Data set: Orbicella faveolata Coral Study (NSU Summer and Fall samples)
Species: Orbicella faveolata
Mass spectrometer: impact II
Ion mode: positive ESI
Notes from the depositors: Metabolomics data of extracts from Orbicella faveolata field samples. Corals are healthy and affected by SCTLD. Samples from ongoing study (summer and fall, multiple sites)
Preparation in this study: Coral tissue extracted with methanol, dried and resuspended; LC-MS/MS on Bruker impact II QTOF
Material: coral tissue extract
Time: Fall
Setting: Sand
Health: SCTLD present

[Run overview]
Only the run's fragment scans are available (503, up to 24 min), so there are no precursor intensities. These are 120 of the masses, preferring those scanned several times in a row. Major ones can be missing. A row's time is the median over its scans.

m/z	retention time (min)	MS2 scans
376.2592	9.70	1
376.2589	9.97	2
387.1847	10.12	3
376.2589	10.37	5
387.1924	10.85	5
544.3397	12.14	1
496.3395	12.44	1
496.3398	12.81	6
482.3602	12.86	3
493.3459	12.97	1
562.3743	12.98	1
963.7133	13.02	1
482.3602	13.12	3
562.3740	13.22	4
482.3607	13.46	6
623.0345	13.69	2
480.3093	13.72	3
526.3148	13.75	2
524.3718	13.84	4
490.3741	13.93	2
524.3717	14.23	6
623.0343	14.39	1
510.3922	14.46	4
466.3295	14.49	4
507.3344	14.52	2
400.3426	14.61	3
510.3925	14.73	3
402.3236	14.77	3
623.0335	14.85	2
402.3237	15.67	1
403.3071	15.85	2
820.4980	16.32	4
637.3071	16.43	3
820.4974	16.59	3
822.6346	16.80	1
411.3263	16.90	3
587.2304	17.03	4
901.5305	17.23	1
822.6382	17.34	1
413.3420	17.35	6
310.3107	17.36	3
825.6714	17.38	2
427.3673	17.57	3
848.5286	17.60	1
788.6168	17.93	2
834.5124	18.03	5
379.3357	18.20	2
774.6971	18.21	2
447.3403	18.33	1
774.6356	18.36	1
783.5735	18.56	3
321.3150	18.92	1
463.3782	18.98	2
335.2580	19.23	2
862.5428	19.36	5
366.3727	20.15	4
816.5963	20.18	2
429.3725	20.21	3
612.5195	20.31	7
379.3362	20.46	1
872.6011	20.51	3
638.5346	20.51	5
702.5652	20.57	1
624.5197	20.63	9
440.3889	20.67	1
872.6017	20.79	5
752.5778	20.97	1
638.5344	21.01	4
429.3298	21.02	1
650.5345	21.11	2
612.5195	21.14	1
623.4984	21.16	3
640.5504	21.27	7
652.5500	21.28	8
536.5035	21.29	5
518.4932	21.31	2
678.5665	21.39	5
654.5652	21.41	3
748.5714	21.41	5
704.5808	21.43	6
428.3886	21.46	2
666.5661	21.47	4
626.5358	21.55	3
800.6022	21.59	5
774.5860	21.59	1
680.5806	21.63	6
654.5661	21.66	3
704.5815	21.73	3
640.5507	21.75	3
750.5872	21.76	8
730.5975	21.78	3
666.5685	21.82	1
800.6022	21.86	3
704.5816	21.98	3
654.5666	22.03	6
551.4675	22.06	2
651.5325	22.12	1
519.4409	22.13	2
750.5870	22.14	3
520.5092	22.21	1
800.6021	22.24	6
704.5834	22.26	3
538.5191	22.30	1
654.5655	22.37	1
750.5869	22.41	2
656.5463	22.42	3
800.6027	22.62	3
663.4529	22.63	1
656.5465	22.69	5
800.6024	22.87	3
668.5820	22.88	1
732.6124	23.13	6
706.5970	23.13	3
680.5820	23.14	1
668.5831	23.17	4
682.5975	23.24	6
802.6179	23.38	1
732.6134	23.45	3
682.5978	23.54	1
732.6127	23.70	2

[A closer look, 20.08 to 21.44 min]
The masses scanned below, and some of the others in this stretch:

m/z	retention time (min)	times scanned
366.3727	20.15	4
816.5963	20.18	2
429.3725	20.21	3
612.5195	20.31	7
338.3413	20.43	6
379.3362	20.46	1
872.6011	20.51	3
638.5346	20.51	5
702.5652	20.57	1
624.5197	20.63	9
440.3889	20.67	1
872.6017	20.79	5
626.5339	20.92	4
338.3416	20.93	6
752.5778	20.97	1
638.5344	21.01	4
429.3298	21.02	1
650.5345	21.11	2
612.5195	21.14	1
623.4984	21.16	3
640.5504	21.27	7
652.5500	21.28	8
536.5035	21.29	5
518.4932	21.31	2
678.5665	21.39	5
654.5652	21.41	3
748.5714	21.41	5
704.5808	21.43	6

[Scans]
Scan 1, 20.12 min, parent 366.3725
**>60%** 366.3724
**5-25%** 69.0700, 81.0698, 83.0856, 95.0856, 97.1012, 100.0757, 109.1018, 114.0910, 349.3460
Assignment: Likely formula C24H47NO ([M+H]+, ion C24H48NO+). Confidence 0.91.
Fragment ions:
69.0700 C5H9+
81.0698 C6H9+
83.0856 C6H11+
95.0856 C7H11+
97.1012 C7H13+
100.0757 C5H10NO+
109.1018 C8H13+
114.0910 C6H12NO+
349.3460 C24H45O+ (loss of NH3)
366.3724 C24H48NO+ precursor

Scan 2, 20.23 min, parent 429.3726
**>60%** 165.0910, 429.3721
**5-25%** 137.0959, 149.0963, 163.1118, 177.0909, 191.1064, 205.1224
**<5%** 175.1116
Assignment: Ion formula C29H49O2+; adduct and structure open. Confidence 0.99.
Fragment ions:
137.0959 C9H13O+
149.0963 C10H13O+
163.1118 C11H15O+
165.0910 C10H13O2+
177.0909 C11H13O2+
191.1064 C12H15O2+
205.1224 C13H17O2+
429.3721 C29H49O2+ precursor

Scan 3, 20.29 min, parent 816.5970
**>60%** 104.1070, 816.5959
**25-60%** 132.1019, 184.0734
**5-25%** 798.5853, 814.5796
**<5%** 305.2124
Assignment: Neutral losses: H2O to 798.5853. By mass alone: 104.1070 C5H14NO+. No formula scored well. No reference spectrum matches.

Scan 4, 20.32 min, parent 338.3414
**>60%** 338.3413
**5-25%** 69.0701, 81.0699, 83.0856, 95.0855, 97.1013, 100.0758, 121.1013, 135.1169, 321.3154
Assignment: Level 3: C22H43NO | [M+H]+ | FA 22:1 amide or isomer.
Fragment ions:
69.0701 C5H9+
81.0699 C6H9+
83.0856 C6H11+
95.0855 C7H11+
97.1013 C7H13+
100.0758 C5H10NO+
121.1013 C9H13+
135.1169 C10H15+
321.3154 C22H41O+ (loss of NH3)
338.3413 C22H44NO+ precursor

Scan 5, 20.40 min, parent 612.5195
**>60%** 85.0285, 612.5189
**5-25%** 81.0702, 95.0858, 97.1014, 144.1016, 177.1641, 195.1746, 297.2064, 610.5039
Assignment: Formula candidates: C36H70NO6+ 0.88. Under C36H70NO6+: peaks explained: 297.2064 C17H29O4+, 195.1746 C13H23O+, 177.1641 C13H21+, 97.1014 C7H13+, 95.0858 C7H11+, 85.0285 C4H5O2+, 81.0702 C6H9+. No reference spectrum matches.

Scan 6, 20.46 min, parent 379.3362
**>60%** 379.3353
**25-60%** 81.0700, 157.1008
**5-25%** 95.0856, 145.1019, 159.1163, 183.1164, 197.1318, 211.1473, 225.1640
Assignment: Ion formula C28H43+; adduct and structure open. Confidence 0.97.
Possible structures (probability):
Cc1c2c(cc3c1CCC1(C)C3CCC1C(C)CCC(C)C(C)C)CCC=C2 as [M+H]+: 7%
C=C1C(=CC=C2CCCC3(C)C2CCC3C(C)CCC(C)C(C)C)CC(O)CC1O as [M+H-2H2O]+: 5%
Cc1c2c(cc3c1CCC1(C)C3CCC1C(C)CCC(C)C(C)C)CC(O)CC2 as [M+H-H2O]+: 4%
other: 84%
Fragment ions:
81.0700 C6H9+
95.0856 C7H11+
145.1019 C11H13+
157.1008 C12H13+
159.1163 C12H15+
183.1164 C14H15+
197.1318 C15H17+
211.1473 C16H19+
225.1640 C17H21+
379.3353 C28H43+ precursor

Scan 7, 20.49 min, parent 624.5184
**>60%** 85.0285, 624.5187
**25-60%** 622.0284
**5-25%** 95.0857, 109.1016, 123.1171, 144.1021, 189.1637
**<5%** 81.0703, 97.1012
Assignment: By mass alone: 144.1021 C7H14NO2+, 123.1171 C9H15+, 109.1016 C8H13+, 95.0857 C7H11+, 85.0285 C4H5O2+, 81.0703 C6H9+. No formula scored well. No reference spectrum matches.

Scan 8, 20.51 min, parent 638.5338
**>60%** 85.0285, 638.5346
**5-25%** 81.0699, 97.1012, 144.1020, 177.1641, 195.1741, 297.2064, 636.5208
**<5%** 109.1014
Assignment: Tentative composition C38H72NO6+. Confidence 0.57.
Possible structures for C38H72NO6 [M]+ (probability):
CCCCCCCCC=CCCCCCCCC(=O)OCCCCCCCCCCCCC(=O)OC(CC(=O)O)C[N+](C)(C)C (in silico): 10%
other: 90%
Fragment ions:
81.0699 C6H9+
85.0285 C4H5O2+
97.1012 C7H13+
109.1014 C8H13+
144.1020 C7H14NO2+
177.1641 C13H21+
195.1741 C13H23O+
297.2064 C17H29O4+
638.5346 C38H72NO6+ precursor

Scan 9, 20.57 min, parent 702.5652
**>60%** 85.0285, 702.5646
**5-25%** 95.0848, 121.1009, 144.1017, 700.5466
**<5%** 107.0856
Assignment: Formula candidates: C43H76NO6+ 0.69. Under C43H76NO6+: peaks explained: 121.1009 C9H13+, 107.0856 C8H11+, 95.0848 C7H11+, 85.0285 C4H5O2+. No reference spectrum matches.

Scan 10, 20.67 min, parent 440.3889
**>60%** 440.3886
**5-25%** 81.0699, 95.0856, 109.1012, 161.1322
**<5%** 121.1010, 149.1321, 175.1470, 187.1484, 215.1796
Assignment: Ion formula C30H50NO+; adduct and structure open. This scan alone may not settle the call. Confidence 0.97.
Fragment ions:
81.0699 C6H9+
95.0856 C7H11+
109.1012 C8H13+
121.1010 C9H13+
149.1321 C11H17+
161.1322 C12H17+
175.1470 C13H19+
187.1484 C14H19+
215.1796 C16H23+
440.3886 C30H50NO+ precursor

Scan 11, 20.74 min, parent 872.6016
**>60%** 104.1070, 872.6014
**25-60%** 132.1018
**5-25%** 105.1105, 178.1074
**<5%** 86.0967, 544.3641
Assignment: Tentative composition C54H82NO8+.
Fragment ions:
86.0967 C5H12N+
104.1070 C5H14NO+
132.1018 C6H14NO2+
178.1074 C7H16NO4+
544.3641 C32H50NO6+
872.6014 C54H82NO8+ precursor

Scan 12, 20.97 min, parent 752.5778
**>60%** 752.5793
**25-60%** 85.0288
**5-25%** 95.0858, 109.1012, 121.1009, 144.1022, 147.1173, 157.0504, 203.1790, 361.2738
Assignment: By mass alone: 147.1173 C11H15+, 144.1022 C7H14NO2+, 121.1009 C9H13+, 109.1012 C8H13+, 95.0858 C7H11+, 85.0288 C4H5O2+. Formula candidates: C40H83NO9P+ 0.39. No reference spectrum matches.

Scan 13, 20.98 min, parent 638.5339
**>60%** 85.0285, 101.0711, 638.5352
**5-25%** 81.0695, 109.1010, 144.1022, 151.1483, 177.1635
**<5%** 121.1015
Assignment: By mass alone: 151.1483 C11H19+, 144.1022 C7H14NO2+, 109.1010 C8H13+, 101.0711 C4H9N2O+, 85.0285 C4H5O2+, 81.0695 C6H9+. No formula scored well. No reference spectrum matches.

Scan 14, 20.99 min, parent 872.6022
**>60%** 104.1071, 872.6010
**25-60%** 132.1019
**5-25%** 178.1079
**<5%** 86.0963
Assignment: Tentative composition C54H82NO8+.
Fragment ions:
86.0963 C5H12N+
104.1071 C5H14NO+
132.1019 C6H14NO2+
178.1079 C7H16NO4+
872.6010 C54H82NO8+ precursor

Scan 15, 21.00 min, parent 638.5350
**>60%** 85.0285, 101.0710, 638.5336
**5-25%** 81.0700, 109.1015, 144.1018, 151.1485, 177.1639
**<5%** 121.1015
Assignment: By mass alone: 151.1485 C11H19+, 109.1015 C8H13+, 101.0710 C4H9N2O+, 85.0285 C4H5O2+, 81.0700 C6H9+. No formula scored well. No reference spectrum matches.

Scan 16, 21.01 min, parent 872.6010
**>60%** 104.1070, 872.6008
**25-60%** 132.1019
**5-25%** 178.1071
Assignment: Tentative composition C54H82NO8+.
Fragment ions:
104.1070 C5H14NO+
132.1019 C6H14NO2+
178.1071 C7H16NO4+
872.6008 C54H82NO8+ precursor

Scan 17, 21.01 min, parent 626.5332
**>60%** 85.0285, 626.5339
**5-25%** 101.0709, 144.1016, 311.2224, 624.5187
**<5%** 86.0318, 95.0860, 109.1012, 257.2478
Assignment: Formula candidates: C37H72NO6+ 0.80. Under C37H72NO6+: fragment formulas: 311.2224 C18H31O4+, 257.2478 C16H33O2+, 109.1012 C8H13+, 95.0860 C7H11+, 85.0285 C4H5O2+. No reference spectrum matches.

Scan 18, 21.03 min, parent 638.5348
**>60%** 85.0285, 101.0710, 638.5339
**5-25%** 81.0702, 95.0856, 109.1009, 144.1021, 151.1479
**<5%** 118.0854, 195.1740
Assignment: By mass alone: 151.1479 C11H19+, 144.1021 C7H14NO2+, 118.0854 C5H12NO2+, 109.1009 C8H13+, 101.0710 C4H9N2O+, 95.0856 C7H11+, 85.0285 C4H5O2+, 81.0702 C6H9+. No formula scored well. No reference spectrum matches.

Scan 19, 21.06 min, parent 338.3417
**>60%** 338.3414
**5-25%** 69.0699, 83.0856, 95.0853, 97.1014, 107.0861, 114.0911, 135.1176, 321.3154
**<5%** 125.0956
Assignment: Likely formula C22H43NO ([M+H]+, ion C22H44NO+). Confidence 0.94.
Fragment ions:
69.0699 C5H9+
83.0856 C6H11+
95.0853 C7H11+
97.1014 C7H13+
107.0861 C8H11+
114.0911 C6H12NO+
125.0956 C8H13O+
135.1176 C10H15+
321.3154 C22H41O+ (loss of NH3)
338.3414 C22H44NO+ precursor

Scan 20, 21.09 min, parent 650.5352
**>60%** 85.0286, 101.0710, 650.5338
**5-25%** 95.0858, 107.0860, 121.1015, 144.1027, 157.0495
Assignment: By mass alone: 144.1027 C7H14NO2+, 121.1015 C9H13+, 107.0860 C8H11+, 101.0710 C4H9N2O+, 95.0858 C7H11+, 85.0286 C4H5O2+. No formula scored well. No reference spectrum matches.

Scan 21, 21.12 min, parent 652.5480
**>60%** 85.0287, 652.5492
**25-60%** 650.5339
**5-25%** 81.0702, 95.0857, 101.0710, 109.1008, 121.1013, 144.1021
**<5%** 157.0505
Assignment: Likely formula C39H74NO6 ([M]+, ion C39H74NO6+). Confidence 0.78.
Fragment ions:
81.0702 C6H9+
85.0287 C4H5O2+
95.0857 C7H11+
109.1008 C8H13+
121.1013 C9H13+
144.1021 C7H14NO2+
157.0505 C7H9O4+
652.5492 C39H74NO6+ precursor

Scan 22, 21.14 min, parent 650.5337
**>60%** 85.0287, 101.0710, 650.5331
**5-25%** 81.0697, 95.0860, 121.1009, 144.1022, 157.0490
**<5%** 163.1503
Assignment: By mass alone: 144.1022 C7H14NO2+, 121.1009 C9H13+, 101.0710 C4H9N2O+, 95.0860 C7H11+, 85.0287 C4H5O2+, 81.0697 C6H9+. No formula scored well. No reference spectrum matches.

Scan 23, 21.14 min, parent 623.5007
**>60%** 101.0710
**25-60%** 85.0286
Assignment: By mass alone: 101.0710 C4H9N2O+, 85.0286 C4H5O2+. Formula candidates: C36H67N2O6+ 0.16. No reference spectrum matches.

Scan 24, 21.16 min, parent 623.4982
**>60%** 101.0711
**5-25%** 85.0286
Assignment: By mass alone: 101.0711 C4H9N2O+, 85.0286 C4H5O2+. Formula candidates: C36H67N2O6+ 0.36. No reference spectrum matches.

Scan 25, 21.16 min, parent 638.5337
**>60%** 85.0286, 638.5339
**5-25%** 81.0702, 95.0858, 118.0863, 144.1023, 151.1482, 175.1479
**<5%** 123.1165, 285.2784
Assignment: Formula candidates: C38H72NO6+ 0.73. Under C38H72NO6+: fragment formulas: 285.2784 C18H37O2+, 175.1479 C13H19+, 151.1482 C11H19+, 123.1165 C9H15+, 95.0858 C7H11+, 85.0286 C4H5O2+, 81.0702 C6H9+. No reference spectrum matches.

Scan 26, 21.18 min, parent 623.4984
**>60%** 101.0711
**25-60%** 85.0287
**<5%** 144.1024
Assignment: By mass alone: 101.0711 C4H9N2O+, 85.0287 C4H5O2+. Formula candidates: C36H67N2O6+ 0.33. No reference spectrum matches.

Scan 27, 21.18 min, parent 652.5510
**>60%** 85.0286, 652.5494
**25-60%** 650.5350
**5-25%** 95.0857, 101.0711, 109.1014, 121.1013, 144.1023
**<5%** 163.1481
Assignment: Likely formula C39H74NO6 ([M]+, ion C39H74NO6+). Confidence 0.78.
Fragment ions:
85.0286 C4H5O2+
95.0857 C7H11+
109.1014 C8H13+
121.1013 C9H13+
144.1023 C7H14NO2+
652.5494 C39H74NO6+ precursor

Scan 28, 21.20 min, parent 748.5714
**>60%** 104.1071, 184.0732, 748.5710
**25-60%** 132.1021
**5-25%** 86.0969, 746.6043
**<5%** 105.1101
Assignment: By mass alone: 132.1021 C6H14NO2+, 104.1071 C5H14NO+, 86.0969 C5H12N+. No formula scored well. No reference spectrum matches.

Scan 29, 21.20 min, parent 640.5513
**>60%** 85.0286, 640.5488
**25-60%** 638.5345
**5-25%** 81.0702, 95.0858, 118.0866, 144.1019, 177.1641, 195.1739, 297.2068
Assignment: Formula candidates: C38H74NO6+ 0.87. Under C38H74NO6+: fragments: 297.2068 C17H29O4+, 195.1739 C13H23O+, 177.1641 C13H21+, 95.0858 C7H11+, 85.0286 C4H5O2+, 81.0702 C6H9+. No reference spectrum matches.

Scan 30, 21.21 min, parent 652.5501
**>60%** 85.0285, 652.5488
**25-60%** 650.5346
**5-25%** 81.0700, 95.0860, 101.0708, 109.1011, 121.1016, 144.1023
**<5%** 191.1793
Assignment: Likely formula C39H74NO6 ([M]+, ion C39H74NO6+). Confidence 0.78.
Fragment ions:
81.0700 C6H9+
85.0285 C4H5O2+
95.0860 C7H11+
109.1011 C8H13+
121.1016 C9H13+
144.1023 C7H14NO2+
191.1793 C14H23+
652.5488 C39H74NO6+ precursor

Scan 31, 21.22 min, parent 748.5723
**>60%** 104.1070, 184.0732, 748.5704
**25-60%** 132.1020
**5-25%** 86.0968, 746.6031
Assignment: By mass alone: 104.1070 C5H14NO+, 86.0968 C5H12N+. No formula scored well. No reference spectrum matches.

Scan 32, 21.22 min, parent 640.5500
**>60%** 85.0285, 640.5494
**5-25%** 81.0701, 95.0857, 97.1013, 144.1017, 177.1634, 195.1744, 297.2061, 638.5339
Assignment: Formula candidates: C38H74NO6+ 0.86. Under C38H74NO6+: fragments: 297.2061 C17H29O4+, 195.1744 C13H23O+, 177.1634 C13H21+, 97.1013 C7H13+, 95.0857 C7H11+, 85.0285 C4H5O2+, 81.0701 C6H9+. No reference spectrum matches.

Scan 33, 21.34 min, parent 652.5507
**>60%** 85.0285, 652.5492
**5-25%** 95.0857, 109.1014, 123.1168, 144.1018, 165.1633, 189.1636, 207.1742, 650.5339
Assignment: Likely formula C39H74NO6 ([M]+, ion C39H74NO6+). This scan alone may not settle the call. Confidence 0.75.
Fragment ions:
85.0285 C4H5O2+
95.0857 C7H11+
109.1014 C8H13+
123.1168 C9H15+
144.1018 C7H14NO2+
165.1633 C12H21+
189.1636 C14H21+
207.1742 C14H23O+
652.5492 C39H74NO6+ precursor

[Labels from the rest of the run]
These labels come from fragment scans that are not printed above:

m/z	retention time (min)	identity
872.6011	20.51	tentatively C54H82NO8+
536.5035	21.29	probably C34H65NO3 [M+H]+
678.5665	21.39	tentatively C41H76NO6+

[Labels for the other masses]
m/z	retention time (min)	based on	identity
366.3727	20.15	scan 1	probably C24H47NO [M+H]+
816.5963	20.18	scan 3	not assigned
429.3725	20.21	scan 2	C29H49O2+
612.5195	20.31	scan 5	not assigned
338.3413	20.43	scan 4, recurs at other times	tentatively FA 22:1 amide or an isomer, C22H43NO [M+H]+, usually a lab contaminant (perhaps background, or a peak's tail)
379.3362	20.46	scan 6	C28H43+
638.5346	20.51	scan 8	tentatively C38H72NO6+
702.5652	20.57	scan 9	not assigned
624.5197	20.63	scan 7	not assigned
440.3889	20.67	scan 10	probably C30H50NO+
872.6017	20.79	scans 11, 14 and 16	tentatively C54H82NO8+
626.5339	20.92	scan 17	not assigned
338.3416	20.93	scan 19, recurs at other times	probably C22H43NO [M+H]+ (perhaps background, or a peak's tail)
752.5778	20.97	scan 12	not assigned
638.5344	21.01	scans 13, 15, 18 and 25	not assigned
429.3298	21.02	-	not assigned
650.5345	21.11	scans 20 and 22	not assigned
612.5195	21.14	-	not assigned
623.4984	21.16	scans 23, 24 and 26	not assigned
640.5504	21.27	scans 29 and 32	not assigned
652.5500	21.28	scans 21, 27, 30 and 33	probably C39H74NO6 [M]+
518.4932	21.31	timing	probably [M+H-H2O]+ of the molecule that gives 536.5035 (C34H65NO3)
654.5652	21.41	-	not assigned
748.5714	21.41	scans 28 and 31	not assigned
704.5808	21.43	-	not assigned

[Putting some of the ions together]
- At 21.29 min, 2 masses probably come from one molecule, C34H65NO3: 536.5035 [M+H]+ and 518.4932 [M+H-H2O]+.